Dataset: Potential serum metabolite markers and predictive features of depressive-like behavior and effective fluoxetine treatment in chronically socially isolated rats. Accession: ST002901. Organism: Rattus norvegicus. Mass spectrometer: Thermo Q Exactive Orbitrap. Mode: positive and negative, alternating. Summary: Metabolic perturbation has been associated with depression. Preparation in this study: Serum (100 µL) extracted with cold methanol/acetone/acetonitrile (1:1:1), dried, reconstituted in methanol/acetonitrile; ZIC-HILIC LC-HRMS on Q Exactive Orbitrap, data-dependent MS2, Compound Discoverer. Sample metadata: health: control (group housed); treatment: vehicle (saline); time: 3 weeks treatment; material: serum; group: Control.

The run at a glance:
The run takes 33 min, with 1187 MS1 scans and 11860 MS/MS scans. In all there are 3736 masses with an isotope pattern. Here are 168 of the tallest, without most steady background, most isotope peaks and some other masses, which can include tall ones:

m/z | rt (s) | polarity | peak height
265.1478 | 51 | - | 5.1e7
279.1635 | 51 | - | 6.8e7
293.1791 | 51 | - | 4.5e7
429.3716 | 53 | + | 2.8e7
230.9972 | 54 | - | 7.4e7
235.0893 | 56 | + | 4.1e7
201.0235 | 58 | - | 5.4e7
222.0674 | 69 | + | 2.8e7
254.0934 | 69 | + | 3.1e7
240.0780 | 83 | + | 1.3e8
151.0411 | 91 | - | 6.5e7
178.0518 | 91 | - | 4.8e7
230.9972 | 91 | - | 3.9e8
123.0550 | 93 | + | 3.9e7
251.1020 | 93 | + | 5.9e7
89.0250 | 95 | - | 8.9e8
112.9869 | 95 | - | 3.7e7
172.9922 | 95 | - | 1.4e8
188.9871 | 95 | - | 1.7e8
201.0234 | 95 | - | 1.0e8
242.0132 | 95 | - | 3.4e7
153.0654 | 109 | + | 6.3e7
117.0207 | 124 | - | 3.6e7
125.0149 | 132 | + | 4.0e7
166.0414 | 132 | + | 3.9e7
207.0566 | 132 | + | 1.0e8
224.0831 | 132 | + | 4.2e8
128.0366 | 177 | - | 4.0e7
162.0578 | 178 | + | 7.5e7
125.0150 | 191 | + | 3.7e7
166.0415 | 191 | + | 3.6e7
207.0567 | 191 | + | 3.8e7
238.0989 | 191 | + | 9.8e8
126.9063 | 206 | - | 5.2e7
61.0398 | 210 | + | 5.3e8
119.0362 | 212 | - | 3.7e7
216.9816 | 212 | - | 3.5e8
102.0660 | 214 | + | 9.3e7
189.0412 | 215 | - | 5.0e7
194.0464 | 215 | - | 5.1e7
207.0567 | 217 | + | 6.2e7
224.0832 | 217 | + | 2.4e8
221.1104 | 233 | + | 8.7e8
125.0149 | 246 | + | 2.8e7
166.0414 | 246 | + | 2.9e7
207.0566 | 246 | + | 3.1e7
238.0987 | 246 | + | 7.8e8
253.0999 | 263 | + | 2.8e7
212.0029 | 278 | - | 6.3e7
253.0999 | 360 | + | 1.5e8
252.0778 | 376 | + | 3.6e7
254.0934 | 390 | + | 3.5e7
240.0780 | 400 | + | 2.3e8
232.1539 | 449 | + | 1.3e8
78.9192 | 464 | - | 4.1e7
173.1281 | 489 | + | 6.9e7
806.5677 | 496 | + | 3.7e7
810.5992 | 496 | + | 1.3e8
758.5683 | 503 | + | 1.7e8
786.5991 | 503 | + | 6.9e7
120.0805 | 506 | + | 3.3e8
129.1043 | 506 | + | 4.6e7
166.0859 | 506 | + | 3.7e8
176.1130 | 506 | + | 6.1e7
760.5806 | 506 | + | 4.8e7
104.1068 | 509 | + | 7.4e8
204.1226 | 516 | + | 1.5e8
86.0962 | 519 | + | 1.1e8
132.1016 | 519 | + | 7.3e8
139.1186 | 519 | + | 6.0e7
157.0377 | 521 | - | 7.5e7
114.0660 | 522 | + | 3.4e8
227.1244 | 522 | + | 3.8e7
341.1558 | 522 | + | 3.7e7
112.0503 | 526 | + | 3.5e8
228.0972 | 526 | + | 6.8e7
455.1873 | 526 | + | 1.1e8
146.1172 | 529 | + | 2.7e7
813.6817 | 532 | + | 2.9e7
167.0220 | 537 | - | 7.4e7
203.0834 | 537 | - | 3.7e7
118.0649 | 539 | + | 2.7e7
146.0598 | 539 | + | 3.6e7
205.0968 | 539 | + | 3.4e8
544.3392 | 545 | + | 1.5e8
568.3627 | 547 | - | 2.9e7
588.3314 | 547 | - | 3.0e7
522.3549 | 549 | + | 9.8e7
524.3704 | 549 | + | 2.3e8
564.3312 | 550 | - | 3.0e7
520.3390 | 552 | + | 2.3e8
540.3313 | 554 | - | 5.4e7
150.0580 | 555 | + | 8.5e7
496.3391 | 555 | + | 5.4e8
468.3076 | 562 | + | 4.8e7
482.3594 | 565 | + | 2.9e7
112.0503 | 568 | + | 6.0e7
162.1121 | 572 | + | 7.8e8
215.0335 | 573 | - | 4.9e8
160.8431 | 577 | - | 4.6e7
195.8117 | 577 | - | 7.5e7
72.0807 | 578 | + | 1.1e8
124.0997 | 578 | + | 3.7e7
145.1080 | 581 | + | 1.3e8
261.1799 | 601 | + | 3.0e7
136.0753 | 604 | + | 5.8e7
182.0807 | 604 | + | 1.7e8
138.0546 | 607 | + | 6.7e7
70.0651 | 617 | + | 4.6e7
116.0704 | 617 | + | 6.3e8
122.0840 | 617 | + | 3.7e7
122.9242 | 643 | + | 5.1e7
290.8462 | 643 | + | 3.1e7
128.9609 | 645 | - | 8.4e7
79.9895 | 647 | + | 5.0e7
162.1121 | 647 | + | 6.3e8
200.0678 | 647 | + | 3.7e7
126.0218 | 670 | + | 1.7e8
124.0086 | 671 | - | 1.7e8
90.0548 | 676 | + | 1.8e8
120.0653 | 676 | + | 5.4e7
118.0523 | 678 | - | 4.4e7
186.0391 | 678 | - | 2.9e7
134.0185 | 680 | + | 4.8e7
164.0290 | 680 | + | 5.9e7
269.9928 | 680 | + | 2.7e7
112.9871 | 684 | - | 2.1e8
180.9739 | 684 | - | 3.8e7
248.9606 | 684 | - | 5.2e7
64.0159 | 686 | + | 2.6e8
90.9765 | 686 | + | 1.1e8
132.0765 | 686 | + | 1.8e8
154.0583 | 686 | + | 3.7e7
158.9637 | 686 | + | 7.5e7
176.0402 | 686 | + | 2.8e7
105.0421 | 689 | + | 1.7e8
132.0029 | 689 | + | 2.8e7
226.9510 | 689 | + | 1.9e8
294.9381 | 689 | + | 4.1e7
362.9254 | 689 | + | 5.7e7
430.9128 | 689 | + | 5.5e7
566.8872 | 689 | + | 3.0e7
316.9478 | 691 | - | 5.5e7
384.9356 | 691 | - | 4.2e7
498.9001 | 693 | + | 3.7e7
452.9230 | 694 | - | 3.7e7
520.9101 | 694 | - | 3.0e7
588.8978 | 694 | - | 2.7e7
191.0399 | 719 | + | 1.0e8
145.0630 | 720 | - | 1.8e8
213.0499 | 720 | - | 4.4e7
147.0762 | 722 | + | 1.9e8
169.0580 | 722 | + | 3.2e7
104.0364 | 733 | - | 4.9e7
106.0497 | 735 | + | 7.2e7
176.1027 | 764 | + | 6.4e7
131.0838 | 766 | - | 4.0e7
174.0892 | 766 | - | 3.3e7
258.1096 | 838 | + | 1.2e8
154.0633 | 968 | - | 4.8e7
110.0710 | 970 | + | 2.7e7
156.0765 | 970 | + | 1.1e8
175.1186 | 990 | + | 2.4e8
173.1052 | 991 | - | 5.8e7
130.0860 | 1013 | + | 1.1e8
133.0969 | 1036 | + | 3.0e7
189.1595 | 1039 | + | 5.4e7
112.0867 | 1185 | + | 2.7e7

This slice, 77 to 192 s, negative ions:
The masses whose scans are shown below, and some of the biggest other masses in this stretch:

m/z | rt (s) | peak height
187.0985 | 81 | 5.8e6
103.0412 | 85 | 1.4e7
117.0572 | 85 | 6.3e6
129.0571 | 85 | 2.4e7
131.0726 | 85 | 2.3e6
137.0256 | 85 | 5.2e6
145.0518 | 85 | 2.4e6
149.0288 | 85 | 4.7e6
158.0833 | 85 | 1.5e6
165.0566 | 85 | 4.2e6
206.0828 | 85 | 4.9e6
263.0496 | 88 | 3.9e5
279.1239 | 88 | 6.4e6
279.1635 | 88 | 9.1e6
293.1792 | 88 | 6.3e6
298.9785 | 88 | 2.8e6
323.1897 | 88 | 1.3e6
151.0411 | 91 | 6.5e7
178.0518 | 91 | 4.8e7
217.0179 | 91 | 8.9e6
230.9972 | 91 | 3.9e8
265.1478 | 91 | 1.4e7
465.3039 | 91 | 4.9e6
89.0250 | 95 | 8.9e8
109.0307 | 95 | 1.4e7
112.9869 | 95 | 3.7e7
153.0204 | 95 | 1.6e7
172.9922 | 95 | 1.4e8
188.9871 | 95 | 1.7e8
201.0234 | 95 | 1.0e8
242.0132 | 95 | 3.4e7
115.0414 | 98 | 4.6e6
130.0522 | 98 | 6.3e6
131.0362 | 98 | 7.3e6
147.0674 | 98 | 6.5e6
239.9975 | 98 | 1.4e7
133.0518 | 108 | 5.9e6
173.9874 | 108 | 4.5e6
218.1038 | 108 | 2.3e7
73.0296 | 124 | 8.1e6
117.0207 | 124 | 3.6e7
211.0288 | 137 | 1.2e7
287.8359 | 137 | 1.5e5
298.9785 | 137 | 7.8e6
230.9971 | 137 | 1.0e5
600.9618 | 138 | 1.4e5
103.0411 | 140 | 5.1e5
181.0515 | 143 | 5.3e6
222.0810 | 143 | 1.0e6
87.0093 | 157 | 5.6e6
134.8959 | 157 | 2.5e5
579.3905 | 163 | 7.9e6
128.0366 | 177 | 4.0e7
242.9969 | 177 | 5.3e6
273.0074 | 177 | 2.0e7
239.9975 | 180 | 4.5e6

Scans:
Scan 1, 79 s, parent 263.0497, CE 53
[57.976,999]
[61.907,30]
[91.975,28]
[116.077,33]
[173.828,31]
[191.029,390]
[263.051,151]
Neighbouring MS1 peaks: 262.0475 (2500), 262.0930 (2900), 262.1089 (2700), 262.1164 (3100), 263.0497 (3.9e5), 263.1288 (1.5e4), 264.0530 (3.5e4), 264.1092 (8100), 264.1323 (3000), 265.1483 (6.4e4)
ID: C12H11N2O3S-; most likely C12H12N2O3S as [M-H]-. No structure assigned. This scan alone may not settle the call. Confidence 0.73.
Ranked candidates for C12H12N2O3S [M-H]-: O=C(O)CCC1NC(=S)N(c2ccccc2)C1=O 18% | none of these 82%
Peak formulas, by exact mass: 57.976: CNS- | 191.029: C9H7N2OS- | 263.051: precursor

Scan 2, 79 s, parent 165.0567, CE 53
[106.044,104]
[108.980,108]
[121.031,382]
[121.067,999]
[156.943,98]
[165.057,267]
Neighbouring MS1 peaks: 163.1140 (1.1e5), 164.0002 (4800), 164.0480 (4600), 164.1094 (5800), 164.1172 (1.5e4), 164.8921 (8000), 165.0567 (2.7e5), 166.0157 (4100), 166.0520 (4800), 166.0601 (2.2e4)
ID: Ion formula probably C9H9O3-. Confidence 0.77.
Peak formulas, by exact mass: 121.067: C8H9O- | 165.057: precursor

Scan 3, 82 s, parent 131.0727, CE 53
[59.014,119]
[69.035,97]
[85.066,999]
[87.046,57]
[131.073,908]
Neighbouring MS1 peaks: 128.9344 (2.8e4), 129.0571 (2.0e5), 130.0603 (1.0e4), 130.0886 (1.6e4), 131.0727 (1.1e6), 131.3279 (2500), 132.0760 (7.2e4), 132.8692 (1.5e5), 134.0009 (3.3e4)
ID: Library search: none. No formula scored well.

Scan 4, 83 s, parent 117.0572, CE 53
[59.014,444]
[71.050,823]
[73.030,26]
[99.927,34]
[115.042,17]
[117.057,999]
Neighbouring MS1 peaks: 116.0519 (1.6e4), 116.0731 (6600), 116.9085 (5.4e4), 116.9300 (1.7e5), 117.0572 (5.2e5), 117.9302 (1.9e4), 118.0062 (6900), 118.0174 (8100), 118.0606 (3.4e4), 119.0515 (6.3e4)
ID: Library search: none. No formula scored well.

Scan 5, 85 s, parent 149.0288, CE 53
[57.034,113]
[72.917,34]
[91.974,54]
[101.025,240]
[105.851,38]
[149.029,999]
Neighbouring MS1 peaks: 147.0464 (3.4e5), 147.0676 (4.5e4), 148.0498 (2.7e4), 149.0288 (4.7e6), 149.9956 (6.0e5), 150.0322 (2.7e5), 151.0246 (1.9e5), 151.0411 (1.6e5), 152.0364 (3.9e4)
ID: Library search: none. No formula scored well. Neutral losses: CH4S to 101.025.

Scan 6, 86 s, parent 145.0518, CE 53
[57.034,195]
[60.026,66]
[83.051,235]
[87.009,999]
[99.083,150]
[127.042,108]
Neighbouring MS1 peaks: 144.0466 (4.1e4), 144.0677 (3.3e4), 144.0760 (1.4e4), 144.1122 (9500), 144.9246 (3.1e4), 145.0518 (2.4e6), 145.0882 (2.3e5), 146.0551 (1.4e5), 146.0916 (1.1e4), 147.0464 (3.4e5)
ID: Ion formula probably C6H9O4-. Confidence 0.89.
Peak formulas, by exact mass: 57.034: C3H5O- | 83.051: C5H7O- | 87.009: C3H3O3-

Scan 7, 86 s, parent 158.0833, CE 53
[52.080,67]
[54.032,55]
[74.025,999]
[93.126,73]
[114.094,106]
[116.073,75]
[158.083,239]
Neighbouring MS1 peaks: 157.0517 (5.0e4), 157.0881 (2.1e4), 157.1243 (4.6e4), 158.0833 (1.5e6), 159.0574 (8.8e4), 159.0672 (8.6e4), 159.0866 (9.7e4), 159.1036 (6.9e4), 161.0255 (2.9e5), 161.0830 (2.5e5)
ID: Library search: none. No formula scored well. Neutral losses: CO2 to 114.094.

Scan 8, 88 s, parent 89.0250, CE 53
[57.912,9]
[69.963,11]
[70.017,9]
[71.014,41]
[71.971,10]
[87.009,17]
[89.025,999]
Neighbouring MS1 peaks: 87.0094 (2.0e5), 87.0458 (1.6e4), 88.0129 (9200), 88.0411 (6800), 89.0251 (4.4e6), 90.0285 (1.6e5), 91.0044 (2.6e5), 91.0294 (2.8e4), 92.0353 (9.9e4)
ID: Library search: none. No formula scored well. Neutral losses: H2O to 71.014.

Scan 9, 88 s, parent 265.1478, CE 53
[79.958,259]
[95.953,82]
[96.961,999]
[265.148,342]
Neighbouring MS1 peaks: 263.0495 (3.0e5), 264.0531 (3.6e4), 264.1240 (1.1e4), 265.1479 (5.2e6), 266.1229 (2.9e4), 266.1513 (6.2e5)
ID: [M-H]- of C12H26O4S; probably Dodecyl sulfate, CCCCCCCCCCCCOS(=O)(=O)O or a near isomer. Confidence 0.82.
Ranked candidates for C12H26O4S [M-H]-: Dodecyl sulfate, CCCCCCCCCCCCOS(=O)(=O)O 46% | none of these 54%
Peak formulas, by exact mass: 96.961: HO4S- | 265.148: precursor

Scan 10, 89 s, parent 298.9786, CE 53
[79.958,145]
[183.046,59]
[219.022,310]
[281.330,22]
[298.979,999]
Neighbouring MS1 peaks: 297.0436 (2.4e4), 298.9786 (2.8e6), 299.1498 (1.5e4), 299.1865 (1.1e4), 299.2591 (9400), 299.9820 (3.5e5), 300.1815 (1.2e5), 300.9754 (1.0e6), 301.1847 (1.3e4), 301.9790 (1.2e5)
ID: Ion formula probably C12H8ClO5S-. This scan alone may not settle the call. Confidence 0.77.
Peak formulas, by exact mass: 183.046: C12H7O2- | 219.022: C12H8ClO2- | 298.979: precursor

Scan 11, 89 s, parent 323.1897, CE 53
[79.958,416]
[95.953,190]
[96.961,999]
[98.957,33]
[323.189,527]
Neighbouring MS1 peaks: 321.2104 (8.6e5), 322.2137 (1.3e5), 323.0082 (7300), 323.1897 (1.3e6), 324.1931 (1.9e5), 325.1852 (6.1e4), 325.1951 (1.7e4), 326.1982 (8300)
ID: [M-H]- of C15H32O5S; a weak lead is 2-tridecoxyethyl hydrogen sulfate, CCCCCCCCCCCCCOCCOS(=O)(=O)O or something close to it. Confidence 0.51.
Ranked candidates for C15H32O5S [M-H]-: 2-tridecoxyethyl hydrogen sulfate, CCCCCCCCCCCCCOCCOS(=O)(=O)O 41% | none of these 59%
Peak formulas, by exact mass: 96.961: HO4S- | 323.189: precursor

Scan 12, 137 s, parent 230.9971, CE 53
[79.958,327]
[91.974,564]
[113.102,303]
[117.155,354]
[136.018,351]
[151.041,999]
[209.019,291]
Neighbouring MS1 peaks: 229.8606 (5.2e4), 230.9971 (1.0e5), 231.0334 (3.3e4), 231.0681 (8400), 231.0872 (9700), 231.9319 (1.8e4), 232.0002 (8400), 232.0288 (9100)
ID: C8H7O6S-; most likely C8H8O6S as [M-H]-. No structure assigned. Confidence 0.91. Class: Organic sulfuric acids and derivatives. This scan alone may not settle the call.
Peak formulas, by exact mass: 136.018: C7H4O3-• | 151.041: C8H7O3-

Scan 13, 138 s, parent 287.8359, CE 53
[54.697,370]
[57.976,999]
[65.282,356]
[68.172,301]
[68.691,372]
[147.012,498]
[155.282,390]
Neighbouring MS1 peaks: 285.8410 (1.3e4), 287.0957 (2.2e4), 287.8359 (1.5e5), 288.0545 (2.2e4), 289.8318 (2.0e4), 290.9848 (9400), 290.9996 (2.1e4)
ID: Reads as inorganic or metal-containing ion. This scan alone may not settle the call. Confidence 0.78.

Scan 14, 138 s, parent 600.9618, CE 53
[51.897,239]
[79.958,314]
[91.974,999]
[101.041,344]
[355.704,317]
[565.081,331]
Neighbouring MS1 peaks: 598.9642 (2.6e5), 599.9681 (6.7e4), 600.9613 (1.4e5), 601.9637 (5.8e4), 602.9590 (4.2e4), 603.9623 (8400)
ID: Reads as inorganic or metal-containing ion. Confidence 0.65.

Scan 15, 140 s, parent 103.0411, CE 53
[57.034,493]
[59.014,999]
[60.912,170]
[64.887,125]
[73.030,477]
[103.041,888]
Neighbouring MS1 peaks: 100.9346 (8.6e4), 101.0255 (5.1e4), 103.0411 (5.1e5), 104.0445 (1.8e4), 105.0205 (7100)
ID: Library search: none. No formula scored well.

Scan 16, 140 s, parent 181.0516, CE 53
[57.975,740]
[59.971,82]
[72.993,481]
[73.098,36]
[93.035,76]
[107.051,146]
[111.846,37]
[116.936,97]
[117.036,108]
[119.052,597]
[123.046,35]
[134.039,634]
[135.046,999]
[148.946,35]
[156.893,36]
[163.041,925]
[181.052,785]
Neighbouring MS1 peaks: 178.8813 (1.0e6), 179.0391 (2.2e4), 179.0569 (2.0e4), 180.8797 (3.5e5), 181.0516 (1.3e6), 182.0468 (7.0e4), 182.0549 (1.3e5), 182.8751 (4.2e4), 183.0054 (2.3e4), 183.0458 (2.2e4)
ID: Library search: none. No formula scored well. Neutral losses: H2O to 163.041, CH2O2 to 135.046, CH2O2 + H2O to 117.036, C2H2O3 to 107.051.

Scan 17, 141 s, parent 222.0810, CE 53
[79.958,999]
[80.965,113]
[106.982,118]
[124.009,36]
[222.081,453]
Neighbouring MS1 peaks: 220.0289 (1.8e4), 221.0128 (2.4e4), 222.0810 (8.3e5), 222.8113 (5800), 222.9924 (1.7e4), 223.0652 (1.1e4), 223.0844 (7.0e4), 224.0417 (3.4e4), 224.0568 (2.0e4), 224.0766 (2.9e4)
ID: Reads as inorganic or metal-containing ion. Confidence 0.80.

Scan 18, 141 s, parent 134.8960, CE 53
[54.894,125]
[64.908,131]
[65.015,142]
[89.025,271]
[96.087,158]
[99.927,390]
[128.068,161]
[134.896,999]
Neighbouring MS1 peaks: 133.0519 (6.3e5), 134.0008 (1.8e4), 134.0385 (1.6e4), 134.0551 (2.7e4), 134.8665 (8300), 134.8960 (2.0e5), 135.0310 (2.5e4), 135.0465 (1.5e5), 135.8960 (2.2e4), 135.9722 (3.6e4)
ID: Reads as inorganic or metal-containing ion. This scan alone may not settle the call. Confidence 0.78.

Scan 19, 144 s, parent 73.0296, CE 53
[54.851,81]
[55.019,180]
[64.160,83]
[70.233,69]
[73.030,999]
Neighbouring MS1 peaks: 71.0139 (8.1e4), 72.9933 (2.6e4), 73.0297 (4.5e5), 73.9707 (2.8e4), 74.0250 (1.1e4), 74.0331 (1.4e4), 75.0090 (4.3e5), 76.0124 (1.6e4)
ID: Ion formula probably C3H5O2-. This scan alone may not settle the call.

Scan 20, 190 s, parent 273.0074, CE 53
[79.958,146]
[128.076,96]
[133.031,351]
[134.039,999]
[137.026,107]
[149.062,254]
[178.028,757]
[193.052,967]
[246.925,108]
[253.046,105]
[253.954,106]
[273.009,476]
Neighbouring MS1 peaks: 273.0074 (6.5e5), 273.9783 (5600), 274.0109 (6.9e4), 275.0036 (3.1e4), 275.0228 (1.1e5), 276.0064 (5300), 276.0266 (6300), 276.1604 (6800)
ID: C10H9O7S-; most likely C10H10O7S as [M-H]-. No structure assigned. Confidence 0.92. Class: Cinnamic acids and derivatives. This scan alone may not settle the call.
Ranked candidates for C10H10O7S [M-H]-: ferulic acid 4-sulfate, COc1cc(C=CC(=O)O)ccc1OS(=O)(=O)O 31% | Isoferulic acid 3-sulfate, COc1ccc(C=CC(=O)O)cc1OS(=O)(=O)O 5% | COc1ccc(C=CC(=O)O)c(OS(=O)(=O)O)c1 (in silico) 4% | none of these 60%
Peak formulas, by exact mass: 133.031: C8H5O2- | 134.039: C8H6O2-• | 137.026: C7H5O3- | 149.062: C9H9O2- | 178.028: C9H6O4-• | 193.052: C10H9O4- | 273.009: precursor

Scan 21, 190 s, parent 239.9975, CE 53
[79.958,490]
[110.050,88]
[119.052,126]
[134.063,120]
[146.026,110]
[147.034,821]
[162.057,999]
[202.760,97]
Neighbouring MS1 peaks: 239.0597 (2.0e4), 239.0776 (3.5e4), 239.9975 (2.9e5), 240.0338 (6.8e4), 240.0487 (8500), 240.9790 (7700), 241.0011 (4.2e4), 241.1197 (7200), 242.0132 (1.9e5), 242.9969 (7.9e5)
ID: The ion is C9H6NO5S-. This scan alone may not settle the call. Much of the strong signal is not assigned to this ion.

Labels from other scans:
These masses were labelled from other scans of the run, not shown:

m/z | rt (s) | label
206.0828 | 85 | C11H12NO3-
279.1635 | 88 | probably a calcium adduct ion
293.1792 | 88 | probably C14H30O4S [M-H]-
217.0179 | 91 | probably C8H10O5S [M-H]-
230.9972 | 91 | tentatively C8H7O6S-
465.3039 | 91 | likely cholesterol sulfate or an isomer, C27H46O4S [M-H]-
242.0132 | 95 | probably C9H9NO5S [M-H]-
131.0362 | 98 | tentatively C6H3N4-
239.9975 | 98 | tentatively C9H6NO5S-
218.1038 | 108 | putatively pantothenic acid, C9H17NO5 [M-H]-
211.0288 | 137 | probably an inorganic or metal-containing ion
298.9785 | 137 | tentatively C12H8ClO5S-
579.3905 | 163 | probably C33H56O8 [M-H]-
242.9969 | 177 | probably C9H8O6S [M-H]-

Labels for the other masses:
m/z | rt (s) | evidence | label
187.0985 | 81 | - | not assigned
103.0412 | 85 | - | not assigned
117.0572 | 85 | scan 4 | not assigned
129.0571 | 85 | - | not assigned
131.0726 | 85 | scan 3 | not assigned
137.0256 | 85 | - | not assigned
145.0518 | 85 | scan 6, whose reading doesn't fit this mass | not assigned
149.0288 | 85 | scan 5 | not assigned
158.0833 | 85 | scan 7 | not assigned
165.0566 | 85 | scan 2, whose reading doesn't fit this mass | not assigned
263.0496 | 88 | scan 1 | probably C12H12N2O3S [M-H]-
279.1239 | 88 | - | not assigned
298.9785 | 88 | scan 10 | tentatively C12H8ClO5S-
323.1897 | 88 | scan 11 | tentatively 2-tridecoxyethyl hydrogen sulfate or an isomer, C15H32O5S [M-H]-
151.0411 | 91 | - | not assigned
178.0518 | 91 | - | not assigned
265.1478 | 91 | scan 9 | likely Dodecyl sulfate or an isomer, C12H26O4S [M-H]-, usually a lab contaminant
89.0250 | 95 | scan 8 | not assigned
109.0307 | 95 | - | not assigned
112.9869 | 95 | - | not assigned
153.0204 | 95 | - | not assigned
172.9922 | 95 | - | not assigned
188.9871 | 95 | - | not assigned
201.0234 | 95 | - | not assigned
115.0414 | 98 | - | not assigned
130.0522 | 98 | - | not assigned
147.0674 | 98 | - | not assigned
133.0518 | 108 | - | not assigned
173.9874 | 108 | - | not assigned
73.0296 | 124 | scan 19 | tentatively C3H5O2-
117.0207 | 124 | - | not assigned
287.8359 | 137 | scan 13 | probably an inorganic or metal-containing ion
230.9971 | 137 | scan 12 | probably C8H8O6S [M-H]-
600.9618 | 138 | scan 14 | probably an inorganic or metal-containing ion
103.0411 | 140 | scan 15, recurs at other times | not assigned (perhaps background, or a peak's tail)
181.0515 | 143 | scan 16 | not assigned
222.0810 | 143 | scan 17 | probably an inorganic or metal-containing ion
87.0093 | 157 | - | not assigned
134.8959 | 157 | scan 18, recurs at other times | probably an inorganic or metal-containing ion (perhaps background, or a peak's tail)
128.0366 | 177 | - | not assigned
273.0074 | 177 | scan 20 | probably C10H10O7S [M-H]-
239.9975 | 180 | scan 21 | probably C9H6NO5S- (the spectrum may be mixed)